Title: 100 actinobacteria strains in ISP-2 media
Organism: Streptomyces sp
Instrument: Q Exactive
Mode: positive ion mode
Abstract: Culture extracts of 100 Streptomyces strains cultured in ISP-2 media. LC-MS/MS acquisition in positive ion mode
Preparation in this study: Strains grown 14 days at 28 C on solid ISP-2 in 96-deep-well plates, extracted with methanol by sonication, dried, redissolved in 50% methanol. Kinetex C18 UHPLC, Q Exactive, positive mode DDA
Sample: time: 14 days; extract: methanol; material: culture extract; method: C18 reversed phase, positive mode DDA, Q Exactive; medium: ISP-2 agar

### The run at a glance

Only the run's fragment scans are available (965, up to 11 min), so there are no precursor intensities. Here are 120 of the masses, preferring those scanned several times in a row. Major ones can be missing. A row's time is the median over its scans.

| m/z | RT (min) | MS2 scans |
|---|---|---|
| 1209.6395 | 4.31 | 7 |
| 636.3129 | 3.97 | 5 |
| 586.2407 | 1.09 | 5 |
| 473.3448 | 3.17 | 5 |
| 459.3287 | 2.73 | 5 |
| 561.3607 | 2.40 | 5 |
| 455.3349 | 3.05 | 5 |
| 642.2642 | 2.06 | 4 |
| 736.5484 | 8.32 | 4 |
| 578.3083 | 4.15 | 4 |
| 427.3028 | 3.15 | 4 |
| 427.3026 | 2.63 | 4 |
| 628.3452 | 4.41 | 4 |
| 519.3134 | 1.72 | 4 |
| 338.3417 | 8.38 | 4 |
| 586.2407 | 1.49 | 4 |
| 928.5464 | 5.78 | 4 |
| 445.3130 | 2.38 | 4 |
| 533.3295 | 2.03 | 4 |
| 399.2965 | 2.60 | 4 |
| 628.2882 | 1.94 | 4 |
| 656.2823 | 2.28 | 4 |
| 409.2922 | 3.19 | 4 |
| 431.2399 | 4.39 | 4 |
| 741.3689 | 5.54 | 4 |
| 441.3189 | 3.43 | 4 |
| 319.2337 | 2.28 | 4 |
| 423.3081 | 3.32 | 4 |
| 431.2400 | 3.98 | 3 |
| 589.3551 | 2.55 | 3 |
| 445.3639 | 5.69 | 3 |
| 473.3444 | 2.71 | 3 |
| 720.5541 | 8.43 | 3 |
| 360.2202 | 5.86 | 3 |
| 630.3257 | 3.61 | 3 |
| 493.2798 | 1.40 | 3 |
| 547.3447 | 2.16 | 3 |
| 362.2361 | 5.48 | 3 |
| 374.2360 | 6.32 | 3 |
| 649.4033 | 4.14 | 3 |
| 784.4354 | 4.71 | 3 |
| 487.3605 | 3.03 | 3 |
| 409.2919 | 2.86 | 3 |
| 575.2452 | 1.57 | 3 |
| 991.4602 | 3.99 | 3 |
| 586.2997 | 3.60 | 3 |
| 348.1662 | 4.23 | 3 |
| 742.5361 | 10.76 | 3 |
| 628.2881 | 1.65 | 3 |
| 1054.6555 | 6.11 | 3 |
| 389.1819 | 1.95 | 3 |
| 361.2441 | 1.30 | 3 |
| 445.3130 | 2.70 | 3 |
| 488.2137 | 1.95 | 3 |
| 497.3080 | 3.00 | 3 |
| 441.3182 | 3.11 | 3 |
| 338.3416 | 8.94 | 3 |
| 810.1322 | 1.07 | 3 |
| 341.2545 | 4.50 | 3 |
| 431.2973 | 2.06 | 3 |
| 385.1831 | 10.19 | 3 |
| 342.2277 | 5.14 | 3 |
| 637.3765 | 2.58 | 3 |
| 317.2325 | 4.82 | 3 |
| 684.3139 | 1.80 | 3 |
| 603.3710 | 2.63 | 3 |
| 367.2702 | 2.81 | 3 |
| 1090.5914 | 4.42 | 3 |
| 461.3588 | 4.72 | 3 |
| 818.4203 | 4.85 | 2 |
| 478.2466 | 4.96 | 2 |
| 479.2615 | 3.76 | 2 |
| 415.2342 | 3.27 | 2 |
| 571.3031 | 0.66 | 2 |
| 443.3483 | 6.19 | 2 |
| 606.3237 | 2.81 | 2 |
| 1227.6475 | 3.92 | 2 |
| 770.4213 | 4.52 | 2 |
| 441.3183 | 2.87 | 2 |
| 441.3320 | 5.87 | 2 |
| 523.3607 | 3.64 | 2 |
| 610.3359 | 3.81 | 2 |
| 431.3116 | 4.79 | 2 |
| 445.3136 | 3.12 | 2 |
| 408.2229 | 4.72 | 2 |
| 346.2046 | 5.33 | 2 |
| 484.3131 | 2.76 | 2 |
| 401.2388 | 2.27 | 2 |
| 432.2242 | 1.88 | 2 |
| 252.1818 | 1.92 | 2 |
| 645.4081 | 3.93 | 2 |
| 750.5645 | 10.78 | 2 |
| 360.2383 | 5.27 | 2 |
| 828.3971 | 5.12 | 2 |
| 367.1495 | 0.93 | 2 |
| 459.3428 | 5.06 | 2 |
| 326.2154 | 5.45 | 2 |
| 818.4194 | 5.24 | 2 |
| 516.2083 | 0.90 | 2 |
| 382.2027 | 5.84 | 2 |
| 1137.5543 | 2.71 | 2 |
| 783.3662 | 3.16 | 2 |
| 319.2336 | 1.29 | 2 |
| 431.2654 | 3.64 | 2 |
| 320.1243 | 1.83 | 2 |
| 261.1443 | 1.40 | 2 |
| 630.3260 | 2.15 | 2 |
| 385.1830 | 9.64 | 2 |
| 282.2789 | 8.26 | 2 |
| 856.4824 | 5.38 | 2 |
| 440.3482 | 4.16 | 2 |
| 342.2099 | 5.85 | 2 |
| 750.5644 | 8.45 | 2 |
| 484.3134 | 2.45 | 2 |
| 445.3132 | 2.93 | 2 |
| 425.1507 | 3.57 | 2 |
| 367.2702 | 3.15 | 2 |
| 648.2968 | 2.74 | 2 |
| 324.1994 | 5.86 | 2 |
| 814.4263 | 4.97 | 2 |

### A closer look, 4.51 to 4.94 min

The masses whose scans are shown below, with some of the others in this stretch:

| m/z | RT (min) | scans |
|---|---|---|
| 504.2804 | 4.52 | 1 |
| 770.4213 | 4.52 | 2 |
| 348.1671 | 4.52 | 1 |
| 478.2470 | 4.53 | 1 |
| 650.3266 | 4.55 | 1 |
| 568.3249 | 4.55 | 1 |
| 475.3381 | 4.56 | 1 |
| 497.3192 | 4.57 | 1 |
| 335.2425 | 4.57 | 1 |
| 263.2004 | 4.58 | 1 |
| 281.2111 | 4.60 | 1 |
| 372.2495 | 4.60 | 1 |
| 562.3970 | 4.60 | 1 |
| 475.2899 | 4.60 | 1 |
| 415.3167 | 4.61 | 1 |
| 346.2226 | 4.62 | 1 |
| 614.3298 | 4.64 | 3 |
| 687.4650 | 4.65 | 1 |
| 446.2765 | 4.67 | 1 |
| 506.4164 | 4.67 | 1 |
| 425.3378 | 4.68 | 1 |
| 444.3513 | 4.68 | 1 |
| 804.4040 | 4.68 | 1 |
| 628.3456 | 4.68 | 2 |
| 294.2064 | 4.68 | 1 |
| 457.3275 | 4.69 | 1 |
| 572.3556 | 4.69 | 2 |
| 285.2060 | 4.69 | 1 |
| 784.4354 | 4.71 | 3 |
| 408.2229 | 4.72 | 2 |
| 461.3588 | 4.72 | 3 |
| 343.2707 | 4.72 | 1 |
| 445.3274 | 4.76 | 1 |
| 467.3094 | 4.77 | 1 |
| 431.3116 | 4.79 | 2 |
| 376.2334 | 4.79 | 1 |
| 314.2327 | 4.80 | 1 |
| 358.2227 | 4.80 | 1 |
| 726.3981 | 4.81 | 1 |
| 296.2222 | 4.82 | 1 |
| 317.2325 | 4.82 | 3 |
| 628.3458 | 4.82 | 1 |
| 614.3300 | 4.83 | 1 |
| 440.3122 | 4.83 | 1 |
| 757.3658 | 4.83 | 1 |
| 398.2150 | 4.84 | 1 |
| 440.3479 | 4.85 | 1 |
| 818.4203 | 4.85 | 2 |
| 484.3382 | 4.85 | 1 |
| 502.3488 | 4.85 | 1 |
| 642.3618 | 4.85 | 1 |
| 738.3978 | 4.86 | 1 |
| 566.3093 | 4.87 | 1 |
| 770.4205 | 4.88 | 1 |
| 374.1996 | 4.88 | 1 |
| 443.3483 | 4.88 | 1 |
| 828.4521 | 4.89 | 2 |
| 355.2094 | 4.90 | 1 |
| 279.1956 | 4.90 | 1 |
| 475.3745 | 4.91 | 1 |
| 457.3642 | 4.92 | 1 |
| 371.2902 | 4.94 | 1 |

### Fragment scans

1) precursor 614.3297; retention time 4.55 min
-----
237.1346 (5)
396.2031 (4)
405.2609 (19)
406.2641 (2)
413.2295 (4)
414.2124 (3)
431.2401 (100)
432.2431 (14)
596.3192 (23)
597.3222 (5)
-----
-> Tentative composition C30H44N7O7+. Confidence 0.53.
Annotated peaks:
431.2401 C21H31N6O4+
596.3192 C30H42N7O6+ (H2O lost)

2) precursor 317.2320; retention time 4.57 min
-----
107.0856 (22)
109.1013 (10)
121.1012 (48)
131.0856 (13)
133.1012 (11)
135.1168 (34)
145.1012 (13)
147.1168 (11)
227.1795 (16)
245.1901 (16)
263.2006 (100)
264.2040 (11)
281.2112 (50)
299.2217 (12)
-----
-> C17H33O5+; most likely C17H32O5 as [M+H]+. No structure assigned. Confidence 0.99.
Annotated peaks:
107.0856 C8H11+
109.1013 C8H13+
121.1012 C9H13+
131.0856 C10H11+
133.1012 C10H13+
135.1168 C10H15+
145.1012 C11H13+
147.1168 C11H15+
227.1795 C17H23+
245.1901 C17H25O+
263.2006 C17H27O2+ (3 H2O lost)
281.2112 C17H29O3+ (2 H2O lost)
299.2217 C17H31O4+ (H2O lost)

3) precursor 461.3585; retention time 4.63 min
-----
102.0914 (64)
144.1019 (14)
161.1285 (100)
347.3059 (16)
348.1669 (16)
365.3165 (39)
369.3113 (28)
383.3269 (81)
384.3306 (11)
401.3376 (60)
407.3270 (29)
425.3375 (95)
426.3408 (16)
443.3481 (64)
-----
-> C24H49N2O6+; most likely C24H48N2O6 as [M+H]+. No structure assigned. Confidence 0.98.
Annotated peaks:
102.0914 C5H12NO+
144.1019 C7H14NO2+
161.1285 C7H17N2O2+
347.3059 C22H39N2O+
365.3165 C22H41N2O2+
369.3113 C21H41N2O3+ (C3H8O3 lost)
383.3269 C22H43N2O3+ (C2H6O3 lost)
401.3376 C22H45N2O4+ (C2H4O2 lost)
407.3270 C24H43N2O3+ (3 H2O lost)
425.3375 C24H45N2O4+ (2 H2O lost)
443.3481 C24H47N2O5+ (H2O lost)

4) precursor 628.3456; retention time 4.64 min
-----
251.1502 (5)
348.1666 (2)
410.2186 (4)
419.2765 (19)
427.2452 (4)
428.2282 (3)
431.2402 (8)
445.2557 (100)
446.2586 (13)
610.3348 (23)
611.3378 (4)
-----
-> Tentative composition C31H46N7O7+. Confidence 0.83. Likely class: Carboxylic acids and derivatives.
Annotated peaks:
431.2402 C21H31N6O4+
445.2557 C22H33N6O4+
610.3348 C31H44N7O6+ (H2O lost)

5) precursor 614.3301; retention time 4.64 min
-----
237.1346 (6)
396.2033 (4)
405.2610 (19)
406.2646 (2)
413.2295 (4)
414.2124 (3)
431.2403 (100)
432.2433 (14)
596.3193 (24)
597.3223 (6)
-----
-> Tentative composition C30H44N7O7+. Confidence 0.53.
Annotated peaks:
431.2403 C21H31N6O4+
596.3193 C30H42N7O6+ (H2O lost)

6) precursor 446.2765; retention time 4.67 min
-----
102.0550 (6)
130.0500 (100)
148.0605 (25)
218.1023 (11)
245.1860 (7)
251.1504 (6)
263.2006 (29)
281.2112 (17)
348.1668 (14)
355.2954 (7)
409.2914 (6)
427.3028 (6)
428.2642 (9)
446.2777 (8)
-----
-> Fragments with one fitting formula: 130.0500 C5H8NO3+, 102.0550 C4H8NO2+. No confident formula. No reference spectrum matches.

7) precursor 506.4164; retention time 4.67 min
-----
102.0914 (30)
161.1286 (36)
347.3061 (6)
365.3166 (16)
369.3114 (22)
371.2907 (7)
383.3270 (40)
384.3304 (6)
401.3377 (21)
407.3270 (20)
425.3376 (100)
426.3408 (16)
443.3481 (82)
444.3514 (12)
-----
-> Fragments with one fitting formula: 161.1286 C7H17N2O2+, 102.0914 C5H12NO+. No confident formula. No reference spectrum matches.

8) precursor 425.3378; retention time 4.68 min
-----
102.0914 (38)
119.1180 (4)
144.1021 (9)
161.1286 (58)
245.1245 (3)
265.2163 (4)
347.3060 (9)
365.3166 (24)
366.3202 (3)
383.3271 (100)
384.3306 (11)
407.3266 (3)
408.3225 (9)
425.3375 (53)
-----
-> Comes out with scan 3, and together they fit one molecule, C24H48N2O6, as [M+H]+ there and [M+H-2H2O]+ here. The ion is then C24H45N2O4+.
Annotated peaks:
102.0914 C5H12NO+
119.1180 C5H15N2O+
144.1021 C7H14NO2+
161.1286 C7H17N2O2+
347.3060 C22H39N2O+ (C2H6O3 lost)
365.3166 C22H41N2O2+ (C2H4O2 lost)
383.3271 C22H43N2O3+ (C2H2O lost)
425.3375 precursor

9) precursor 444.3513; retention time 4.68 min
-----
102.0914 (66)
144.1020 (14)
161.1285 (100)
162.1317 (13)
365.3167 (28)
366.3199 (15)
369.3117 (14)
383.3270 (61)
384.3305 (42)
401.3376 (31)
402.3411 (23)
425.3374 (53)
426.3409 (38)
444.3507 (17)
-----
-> Mass differences fit H2O to 426.3409, C2H2O to 402.3411, C2H4O2 to 384.3305. Fragments with one fitting formula: 161.1285 C7H17N2O2+, 144.1020 C7H14NO2+, 102.0914 C5H12NO+. No confident formula. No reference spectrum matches.

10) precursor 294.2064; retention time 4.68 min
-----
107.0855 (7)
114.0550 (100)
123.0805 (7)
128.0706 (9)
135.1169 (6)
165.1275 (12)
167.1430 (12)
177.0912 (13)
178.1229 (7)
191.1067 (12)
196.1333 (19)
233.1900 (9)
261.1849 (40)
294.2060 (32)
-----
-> Composition C17H28NO3+; not identified further. Confidence 0.98.
Annotated peaks:
107.0855 C8H11+
114.0550 C5H8NO2+
123.0805 C8H11O+
128.0706 C6H10NO2+
135.1169 C10H15+
165.1275 C11H17O+
167.1430 C11H19O+
177.0912 C11H13O2+
178.1229 C11H16NO+
191.1067 C12H15O2+
196.1333 C11H18NO2+ (C6H10O lost)
233.1900 C16H25O+ (CH3NO2 lost)
294.2060 precursor

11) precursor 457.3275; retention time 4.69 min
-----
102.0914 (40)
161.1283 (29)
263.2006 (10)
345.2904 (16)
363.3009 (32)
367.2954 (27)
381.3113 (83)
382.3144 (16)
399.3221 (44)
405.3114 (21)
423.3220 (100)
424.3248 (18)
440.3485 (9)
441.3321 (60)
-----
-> Fragments with one fitting formula: 102.0914 C5H12NO+. Tentative formulas, best first: C24H45N2O6+ 0.34. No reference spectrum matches.

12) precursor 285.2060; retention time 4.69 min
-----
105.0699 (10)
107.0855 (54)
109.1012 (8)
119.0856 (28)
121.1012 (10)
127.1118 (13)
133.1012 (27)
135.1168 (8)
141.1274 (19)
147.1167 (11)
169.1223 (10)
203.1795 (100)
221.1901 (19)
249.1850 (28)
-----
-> C16H29O4+; most likely C16H28O4 as [M+H]+. No structure assigned. Confidence 0.77.
Annotated peaks:
105.0699 C8H9+
107.0855 C8H11+
109.1012 C8H13+
119.0856 C9H11+
121.1012 C9H13+
127.1118 C8H15O+
133.1012 C10H13+
135.1168 C10H15+
141.1274 C9H17O+
147.1167 C11H15+
169.1223 C10H17O2+
203.1795 C15H23+
221.1901 C15H25O+ (CH2O2 + H2O lost)
249.1850 C16H25O2+ (2 H2O lost)

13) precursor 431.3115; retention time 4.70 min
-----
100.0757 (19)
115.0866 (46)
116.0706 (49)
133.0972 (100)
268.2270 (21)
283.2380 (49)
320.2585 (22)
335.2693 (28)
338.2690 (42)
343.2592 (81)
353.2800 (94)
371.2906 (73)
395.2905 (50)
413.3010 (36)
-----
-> Tentative composition C22H43N2O6+. Confidence 0.85.
Annotated peaks:
100.0757 C5H10NO+
115.0866 C5H11N2O+
116.0706 C5H10NO2+
133.0972 C5H13N2O2+
268.2270 C16H30NO2+
283.2380 C16H31N2O2+
320.2585 C20H34NO2+
335.2693 C20H35N2O2+
338.2690 C20H36NO3+ (C2H7NO3 lost)
343.2592 C18H35N2O4+ (C4H8O2 lost)
353.2800 C20H37N2O3+ (C2H6O3 lost)
371.2906 C20H39N2O4+ (C2H4O2 lost)
395.2905 C22H39N2O4+ (2 H2O lost)
413.3010 C22H41N2O5+ (H2O lost)

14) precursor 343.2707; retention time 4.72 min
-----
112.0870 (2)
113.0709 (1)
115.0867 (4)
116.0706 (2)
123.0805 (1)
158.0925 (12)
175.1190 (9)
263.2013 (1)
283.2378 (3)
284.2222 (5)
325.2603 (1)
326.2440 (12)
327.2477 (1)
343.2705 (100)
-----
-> C17H35N4O3+; most likely C17H34N4O3 as [M+H]+. No structure assigned. Confidence 0.99.
Annotated peaks:
112.0870 C5H10N3+
113.0709 C5H9N2O+
115.0867 C5H11N2O+
116.0706 C5H10NO2+
123.0805 C8H11O+
158.0925 C6H12N3O2+
175.1190 C6H15N4O2+
283.2378 C16H31N2O2+ (CH4N2O lost)
284.2222 C16H30NO3+ (CH5N3 lost)
325.2603 C17H33N4O2+ (H2O lost)
326.2440 C17H32N3O3+ (NH3 lost)
343.2705 precursor

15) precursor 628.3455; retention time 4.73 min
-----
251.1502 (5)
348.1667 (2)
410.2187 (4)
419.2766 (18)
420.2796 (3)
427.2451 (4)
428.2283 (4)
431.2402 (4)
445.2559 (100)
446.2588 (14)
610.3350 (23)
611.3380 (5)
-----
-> Tentative composition C31H46N7O7+. Confidence 0.83. Likely class: Carboxylic acids and derivatives.
Annotated peaks:
431.2402 C21H31N6O4+
445.2559 C22H33N6O4+
610.3350 C31H44N7O6+ (H2O lost)

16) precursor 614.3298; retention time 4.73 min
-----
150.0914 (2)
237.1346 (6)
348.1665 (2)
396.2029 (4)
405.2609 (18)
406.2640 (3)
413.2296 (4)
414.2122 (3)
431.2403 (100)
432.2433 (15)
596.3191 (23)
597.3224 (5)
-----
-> Tentative composition C30H44N7O7+. Confidence 0.53.
Annotated peaks:
431.2403 C21H31N6O4+
596.3191 C30H42N7O6+ (H2O lost)

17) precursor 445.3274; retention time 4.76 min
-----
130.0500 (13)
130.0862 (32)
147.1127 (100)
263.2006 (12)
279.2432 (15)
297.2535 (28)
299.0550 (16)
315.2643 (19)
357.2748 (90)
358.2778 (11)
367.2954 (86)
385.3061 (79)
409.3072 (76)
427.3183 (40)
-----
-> Tentative composition C23H45N2O6+. This scan alone may not settle the call. Confidence 0.79.
Annotated peaks:
130.0500 C5H8NO3+
130.0862 C6H12NO2+
147.1127 C6H15N2O2+
279.2432 C17H31N2O+
297.2535 C17H33N2O2+
315.2643 C17H35N2O3+
357.2748 C19H37N2O4+ (C4H8O2 lost)
367.2954 C21H39N2O3+ (C2H6O3 lost)
385.3061 C21H41N2O4+ (C2H4O2 lost)
409.3072 C23H41N2O4+ (2 H2O lost)
427.3183 C23H43N2O5+ (H2O lost)

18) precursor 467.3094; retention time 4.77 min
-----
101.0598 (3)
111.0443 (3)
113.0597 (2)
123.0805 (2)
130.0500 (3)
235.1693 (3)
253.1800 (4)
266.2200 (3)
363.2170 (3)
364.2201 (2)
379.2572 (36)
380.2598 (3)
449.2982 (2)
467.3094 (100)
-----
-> Tentative composition C23H44N2NaO6+. This ion alone may not settle the call. Confidence 0.59.
Annotated peaks:
101.0598 C5H9O2+
111.0443 C6H7O2+
113.0597 C6H9O2+
123.0805 C8H11O+
130.0500 C5H8NO3+
235.1693 C15H23O2+
253.1800 C15H25O3+
449.2982 C23H42N2NaO5+ (H2O lost)
467.3094 precursor

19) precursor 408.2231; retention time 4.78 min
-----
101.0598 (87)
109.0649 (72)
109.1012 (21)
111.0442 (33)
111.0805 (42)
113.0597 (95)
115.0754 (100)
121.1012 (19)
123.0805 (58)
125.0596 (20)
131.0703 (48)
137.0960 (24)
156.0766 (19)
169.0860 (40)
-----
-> C18H34NO9+; most likely C18H30O9 as [M+NH4]+. No structure assigned. Confidence 0.75.
Annotated peaks:
101.0598 C5H9O2+
109.0649 C7H9O+
109.1012 C8H13+
111.0442 C6H7O2+
111.0805 C7H11O+
113.0597 C6H9O2+
115.0754 C6H11O2+
121.1012 C9H13+
123.0805 C8H11O+
125.0596 C7H9O2+
131.0703 C6H11O3+
137.0960 C9H13O+
169.0860 C9H13O3+

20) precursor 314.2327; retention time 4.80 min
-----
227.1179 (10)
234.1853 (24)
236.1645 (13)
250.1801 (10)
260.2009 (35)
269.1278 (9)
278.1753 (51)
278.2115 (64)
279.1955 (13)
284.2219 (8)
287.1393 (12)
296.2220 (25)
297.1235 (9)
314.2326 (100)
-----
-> Tentative composition C17H32NO4+. Confidence 0.90.
Annotated peaks:
234.1853 C15H24NO+
236.1645 C14H22NO2+
250.1801 C15H24NO2+
260.2009 C17H26NO+ (3 H2O lost)
278.2115 C17H28NO2+ (2 H2O lost)
279.1955 C17H27O3+ (H2O + NH3 lost)
284.2219 C16H30NO3+ (CH2O lost)
296.2220 C17H30NO3+ (H2O lost)
314.2326 precursor

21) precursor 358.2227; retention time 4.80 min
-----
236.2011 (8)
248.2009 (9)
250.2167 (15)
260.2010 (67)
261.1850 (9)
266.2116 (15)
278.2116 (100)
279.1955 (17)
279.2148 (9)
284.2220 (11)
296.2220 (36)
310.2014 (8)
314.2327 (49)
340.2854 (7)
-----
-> Tentative composition C18H32NO6+. Confidence 0.73.
Annotated peaks:
236.2011 C15H26NO+
248.2009 C16H26NO+
250.2167 C16H28NO+
260.2010 C17H26NO+
261.1850 C17H25O2+
266.2116 C16H28NO2+ (C2H4O4 lost)
278.2116 C17H28NO2+ (CH4O4 lost)
279.1955 C17H27O3+ (CH5NO3 lost)
284.2220 C16H30NO3+ (C2H2O3 lost)
296.2220 C17H30NO3+ (CH2O3 lost)
310.2014 C17H28NO4+ (CH4O2 lost)
314.2327 C17H32NO4+ (CO2 lost)

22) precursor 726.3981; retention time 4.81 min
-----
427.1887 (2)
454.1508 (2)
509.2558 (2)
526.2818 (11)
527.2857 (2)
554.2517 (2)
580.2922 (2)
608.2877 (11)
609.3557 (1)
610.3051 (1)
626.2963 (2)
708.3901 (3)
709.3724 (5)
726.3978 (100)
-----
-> The ion is best explained as C37H53FN7O7+.
Annotated peaks:
454.1508 C22H21FN5O5+
554.2517 C27H33FN7O5+
608.2877 C32H39FN5O6+
610.3051 C32H41FN5O6+
626.2963 C32H41FN5O7+
708.3901 C37H51FN7O6+ (H2O lost)
709.3724 C37H50FN6O7+ (NH3 lost)
726.3978 precursor

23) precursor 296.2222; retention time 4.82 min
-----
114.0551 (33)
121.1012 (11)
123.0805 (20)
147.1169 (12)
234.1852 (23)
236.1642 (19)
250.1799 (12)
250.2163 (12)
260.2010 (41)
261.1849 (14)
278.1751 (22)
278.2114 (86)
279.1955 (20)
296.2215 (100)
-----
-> Composition C17H30NO3+; not identified further. Confidence 0.99.
Annotated peaks:
114.0551 C5H8NO2+
121.1012 C9H13+
123.0805 C8H11O+
147.1169 C11H15+
234.1852 C15H24NO+ (C2H6O2 lost)
236.1642 C14H22NO2+ (C3H8O lost)
250.1799 C15H24NO2+ (C2H6O lost)
250.2163 C16H28NO+ (CH2O2 lost)
260.2010 C17H26NO+ (2 H2O lost)
261.1849 C17H25O2+ (H2O + NH3 lost)
278.2114 C17H28NO2+ (H2O lost)
279.1955 C17H27O3+ (NH3 lost)
296.2215 precursor

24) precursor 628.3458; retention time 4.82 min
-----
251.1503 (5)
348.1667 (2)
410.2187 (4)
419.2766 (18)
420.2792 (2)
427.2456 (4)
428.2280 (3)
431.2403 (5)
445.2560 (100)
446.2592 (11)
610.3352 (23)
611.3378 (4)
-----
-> Tentative composition C31H46N7O7+. Confidence 0.83.
Annotated peaks:
431.2403 C21H31N6O4+
610.3352 C31H44N7O6+ (H2O lost)

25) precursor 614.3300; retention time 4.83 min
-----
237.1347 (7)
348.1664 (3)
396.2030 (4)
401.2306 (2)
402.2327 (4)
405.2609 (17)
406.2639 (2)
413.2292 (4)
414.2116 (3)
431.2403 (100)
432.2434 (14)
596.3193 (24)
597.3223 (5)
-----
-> Tentative composition C30H44N7O7+. Confidence 0.53.
Annotated peaks:
237.1347 C11H17N4O2+
431.2403 C21H31N6O4+
596.3193 C30H42N7O6+ (H2O lost)

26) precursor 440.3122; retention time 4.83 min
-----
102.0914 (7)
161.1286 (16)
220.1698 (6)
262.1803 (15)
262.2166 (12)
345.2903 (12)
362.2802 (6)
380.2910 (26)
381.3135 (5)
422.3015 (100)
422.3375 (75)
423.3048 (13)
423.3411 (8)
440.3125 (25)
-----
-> Composition C23H42N3O5+; not identified further. Confidence 0.93.
Annotated peaks:
102.0914 C5H12NO+
161.1286 C7H17N2O2+
220.1698 C14H22NO+
262.1803 C16H24NO2+
262.2166 C17H28NO+
345.2903 C22H37N2O+ (CH5NO4 lost)
362.2802 C21H36N3O2+ (C2H6O3 lost)
380.2910 C21H38N3O3+ (C2H4O2 lost)
422.3015 C23H40N3O4+ (H2O lost)
440.3125 precursor

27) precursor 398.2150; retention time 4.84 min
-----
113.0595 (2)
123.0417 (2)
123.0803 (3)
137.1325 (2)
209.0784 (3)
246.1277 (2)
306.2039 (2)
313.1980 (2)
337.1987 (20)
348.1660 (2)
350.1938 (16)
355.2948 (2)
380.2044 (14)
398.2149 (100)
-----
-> Tentative composition C18H33NNaO7+. Confidence 0.60.
Annotated peaks:
113.0595 C6H9O2+
123.0417 C5H8NaO2+
123.0803 C8H11O+
137.1325 C10H17+
209.0784 C9H14NaO4+
306.2039 C16H29NNaO3+ (C2H4O4 lost)
313.1980 C15H30NaO5+ (C3H3NO2 lost)
337.1987 C17H30NaO5+ (CH3NO2 lost)
350.1938 C17H29NNaO5+ (CH4O2 lost)
380.2044 C18H31NNaO6+ (H2O lost)
398.2149 precursor

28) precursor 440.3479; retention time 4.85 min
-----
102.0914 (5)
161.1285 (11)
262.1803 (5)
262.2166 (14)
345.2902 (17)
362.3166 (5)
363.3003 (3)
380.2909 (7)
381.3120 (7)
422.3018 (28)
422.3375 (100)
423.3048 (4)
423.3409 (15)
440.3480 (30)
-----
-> Tentative composition C24H46N3O4+. Confidence 0.63.
Annotated peaks:
102.0914 C5H12NO+
161.1285 C7H17N2O2+
262.2166 C17H28NO+
345.2902 C22H37N2O+
362.3166 C22H40N3O+ (C2H6O3 lost)
380.2909 C21H38N3O3+ (C3H8O lost)
381.3120 C22H41N2O3+ (C2H5NO lost)
422.3375 C24H44N3O3+ (H2O lost)
440.3480 precursor

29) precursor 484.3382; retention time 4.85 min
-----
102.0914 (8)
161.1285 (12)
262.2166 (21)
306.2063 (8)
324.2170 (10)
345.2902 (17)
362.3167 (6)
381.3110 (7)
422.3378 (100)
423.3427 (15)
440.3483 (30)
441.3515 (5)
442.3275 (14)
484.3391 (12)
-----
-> Mass differences fit C2H2O to 442.3275, CO2 to 440.3483. Tentative formulas, best first: C25H46N3O6+ 0.59. Top candidate: [M+H]+ of C25H45N3O6. Assuming C25H46N3O6+: fragment formulas: 442.3275 C23H44N3O5+, 440.3483 C24H46N3O4+, 422.3378 C24H44N3O3+, 381.3110 C22H41N2O3+, 362.3167 C22H40N3O+, 345.2902 C22H37N2O+, 324.2170 C18H30NO4+, 306.2063 C18H28NO3+, 262.2166 C17H28NO+, 161.1285 C7H17N2O2+, 102.0914 C5H12NO+. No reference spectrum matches.

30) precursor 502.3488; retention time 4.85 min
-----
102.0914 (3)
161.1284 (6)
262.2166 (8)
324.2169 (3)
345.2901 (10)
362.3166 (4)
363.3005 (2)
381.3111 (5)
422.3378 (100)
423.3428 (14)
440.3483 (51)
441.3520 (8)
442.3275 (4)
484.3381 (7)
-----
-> Tentative formulas, best first: C25H48N3O7+ 0.22. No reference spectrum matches.

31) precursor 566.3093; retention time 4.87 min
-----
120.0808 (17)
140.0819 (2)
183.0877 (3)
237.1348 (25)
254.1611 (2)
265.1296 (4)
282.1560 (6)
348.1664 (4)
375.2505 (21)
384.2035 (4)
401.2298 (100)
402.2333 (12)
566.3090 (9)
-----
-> Tentative composition C29H40N7O5+. Confidence 0.81.
Annotated peaks:
120.0808 C8H10N+
237.1348 C11H17N4O2+
282.1560 C12H20N5O3+
348.1664 C16H22N5O4+
375.2505 C19H31N6O2+
401.2298 C20H29N6O3+
566.3090 precursor

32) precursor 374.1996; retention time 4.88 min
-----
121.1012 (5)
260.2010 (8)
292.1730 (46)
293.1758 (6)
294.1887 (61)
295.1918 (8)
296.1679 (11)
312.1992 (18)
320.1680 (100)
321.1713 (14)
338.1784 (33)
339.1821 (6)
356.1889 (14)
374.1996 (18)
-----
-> C18H32NO5S+; most likely C18H31NO5S as [M+H]+. No structure assigned. Confidence 0.92.
Annotated peaks:
121.1012 C9H13+
260.2010 C17H26NO+
292.1730 C17H26NOS+
294.1887 C17H28NOS+ (CH4O4 lost)
296.1679 C16H26NO2S+ (C2H6O3 lost)
312.1992 C17H30NO2S+ (CH2O3 lost)
320.1680 C18H26NO2S+ (3 H2O lost)
338.1784 C18H28NO3S+ (2 H2O lost)
356.1889 C18H30NO4S+ (H2O lost)
374.1996 precursor

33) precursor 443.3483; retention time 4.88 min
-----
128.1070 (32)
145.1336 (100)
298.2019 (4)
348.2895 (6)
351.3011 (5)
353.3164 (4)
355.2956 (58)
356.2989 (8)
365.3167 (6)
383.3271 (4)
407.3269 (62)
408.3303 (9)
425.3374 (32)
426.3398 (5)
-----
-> Composition C24H47N2O5+; not identified further. Confidence 0.90.
Annotated peaks:
128.1070 C7H14NO+
145.1336 C7H17N2O+
348.2895 C22H38NO2+
351.3011 C21H39N2O2+ (C3H8O3 lost)
355.2956 C20H39N2O3+ (C4H8O2 lost)
365.3167 C22H41N2O2+ (C2H6O3 lost)
383.3271 C22H43N2O3+ (C2H4O2 lost)
407.3269 C24H43N2O3+ (2 H2O lost)
425.3374 C24H45N2O4+ (H2O lost)

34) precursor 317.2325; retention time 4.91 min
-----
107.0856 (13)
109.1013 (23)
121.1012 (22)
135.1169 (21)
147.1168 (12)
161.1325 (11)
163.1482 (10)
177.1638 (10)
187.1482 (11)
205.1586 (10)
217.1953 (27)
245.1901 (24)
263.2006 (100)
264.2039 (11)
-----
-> C17H33O5+; most likely C17H32O5 as [M+H]+. No structure assigned. Confidence 0.99.
Annotated peaks:
107.0856 C8H11+
109.1013 C8H13+
121.1012 C9H13+
135.1169 C10H15+
147.1168 C11H15+
161.1325 C12H17+
163.1482 C12H19+
187.1482 C14H19+
205.1586 C14H21O+
217.1953 C16H25+
245.1901 C17H25O+
263.2006 C17H27O2+ (3 H2O lost)

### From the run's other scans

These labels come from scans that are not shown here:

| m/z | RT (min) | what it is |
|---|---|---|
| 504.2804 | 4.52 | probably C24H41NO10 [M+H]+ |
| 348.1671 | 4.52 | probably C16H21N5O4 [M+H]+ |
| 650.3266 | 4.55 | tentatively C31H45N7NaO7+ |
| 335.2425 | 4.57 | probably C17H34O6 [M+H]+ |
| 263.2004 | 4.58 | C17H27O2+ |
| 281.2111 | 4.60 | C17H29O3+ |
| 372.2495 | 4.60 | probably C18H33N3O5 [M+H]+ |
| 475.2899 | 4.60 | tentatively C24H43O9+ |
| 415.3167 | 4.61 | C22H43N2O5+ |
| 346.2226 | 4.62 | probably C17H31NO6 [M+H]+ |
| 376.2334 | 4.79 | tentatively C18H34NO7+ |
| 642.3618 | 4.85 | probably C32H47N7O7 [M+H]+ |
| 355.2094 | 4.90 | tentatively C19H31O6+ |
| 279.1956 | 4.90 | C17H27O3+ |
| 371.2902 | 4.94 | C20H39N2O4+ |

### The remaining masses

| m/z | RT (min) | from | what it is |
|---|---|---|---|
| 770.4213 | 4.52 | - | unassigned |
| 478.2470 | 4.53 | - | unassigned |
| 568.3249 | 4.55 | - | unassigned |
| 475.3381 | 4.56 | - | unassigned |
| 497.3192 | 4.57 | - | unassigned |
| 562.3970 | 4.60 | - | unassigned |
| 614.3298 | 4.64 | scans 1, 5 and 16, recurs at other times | tentatively C30H44N7O7+ (perhaps background, or a peak's tail) |
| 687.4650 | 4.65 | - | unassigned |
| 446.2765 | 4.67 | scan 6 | unassigned |
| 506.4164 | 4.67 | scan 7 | unassigned |
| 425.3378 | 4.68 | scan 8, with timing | probably [M+H-2H2O]+ of the molecule that gives 461.3588 (C24H48N2O6) |
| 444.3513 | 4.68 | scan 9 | unassigned |
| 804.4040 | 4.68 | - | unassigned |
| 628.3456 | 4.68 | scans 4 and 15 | tentatively C31H46N7O7+ |
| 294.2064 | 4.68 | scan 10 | C17H28NO3+ |
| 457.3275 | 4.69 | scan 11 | unassigned |
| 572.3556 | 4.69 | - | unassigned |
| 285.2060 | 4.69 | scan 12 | probably C16H28O4 [M+H]+ |
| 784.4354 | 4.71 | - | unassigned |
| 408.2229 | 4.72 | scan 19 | probably C18H30O9 [M+NH4]+ |
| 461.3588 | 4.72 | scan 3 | probably C24H48N2O6 [M+H]+ |
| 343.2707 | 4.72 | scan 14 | probably C17H34N4O3 [M+H]+ |
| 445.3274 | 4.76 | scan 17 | tentatively C23H45N2O6+ |
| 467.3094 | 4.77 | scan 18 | tentatively C23H44N2NaO6+ |
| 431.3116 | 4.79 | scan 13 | tentatively C22H43N2O6+ |
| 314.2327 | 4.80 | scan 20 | tentatively C17H32NO4+ |
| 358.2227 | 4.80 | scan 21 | tentatively C18H32NO6+ |
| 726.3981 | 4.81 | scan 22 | C37H53FN7O7+ |
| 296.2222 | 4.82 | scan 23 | C17H30NO3+ |
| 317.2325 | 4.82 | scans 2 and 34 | probably C17H32O5 [M+H]+ |
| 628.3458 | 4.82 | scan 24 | tentatively C31H46N7O7+ |
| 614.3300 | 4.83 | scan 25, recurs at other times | tentatively C30H44N7O7+ (perhaps background, or a peak's tail) |
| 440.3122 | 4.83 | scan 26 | C23H42N3O5+ |
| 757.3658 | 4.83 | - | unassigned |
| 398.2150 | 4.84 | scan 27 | tentatively C18H33NNaO7+ |
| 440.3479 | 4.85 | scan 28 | tentatively C24H46N3O4+ |
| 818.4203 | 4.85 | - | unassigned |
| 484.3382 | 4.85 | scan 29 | unassigned |
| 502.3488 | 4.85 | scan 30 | unassigned |
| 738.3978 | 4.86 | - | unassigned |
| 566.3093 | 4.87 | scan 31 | tentatively C29H40N7O5+ |
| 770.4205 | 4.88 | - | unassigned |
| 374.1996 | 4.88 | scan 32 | probably C18H31NO5S [M+H]+ |
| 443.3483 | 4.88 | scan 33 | C24H47N2O5+ |
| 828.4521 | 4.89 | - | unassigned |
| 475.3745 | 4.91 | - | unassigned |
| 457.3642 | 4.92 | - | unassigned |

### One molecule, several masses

- At 4.72 min, 2 masses probably come from one molecule, C24H48N2O6: 461.3588 [M+H]+ and 425.3378 [M+H-2H2O]+.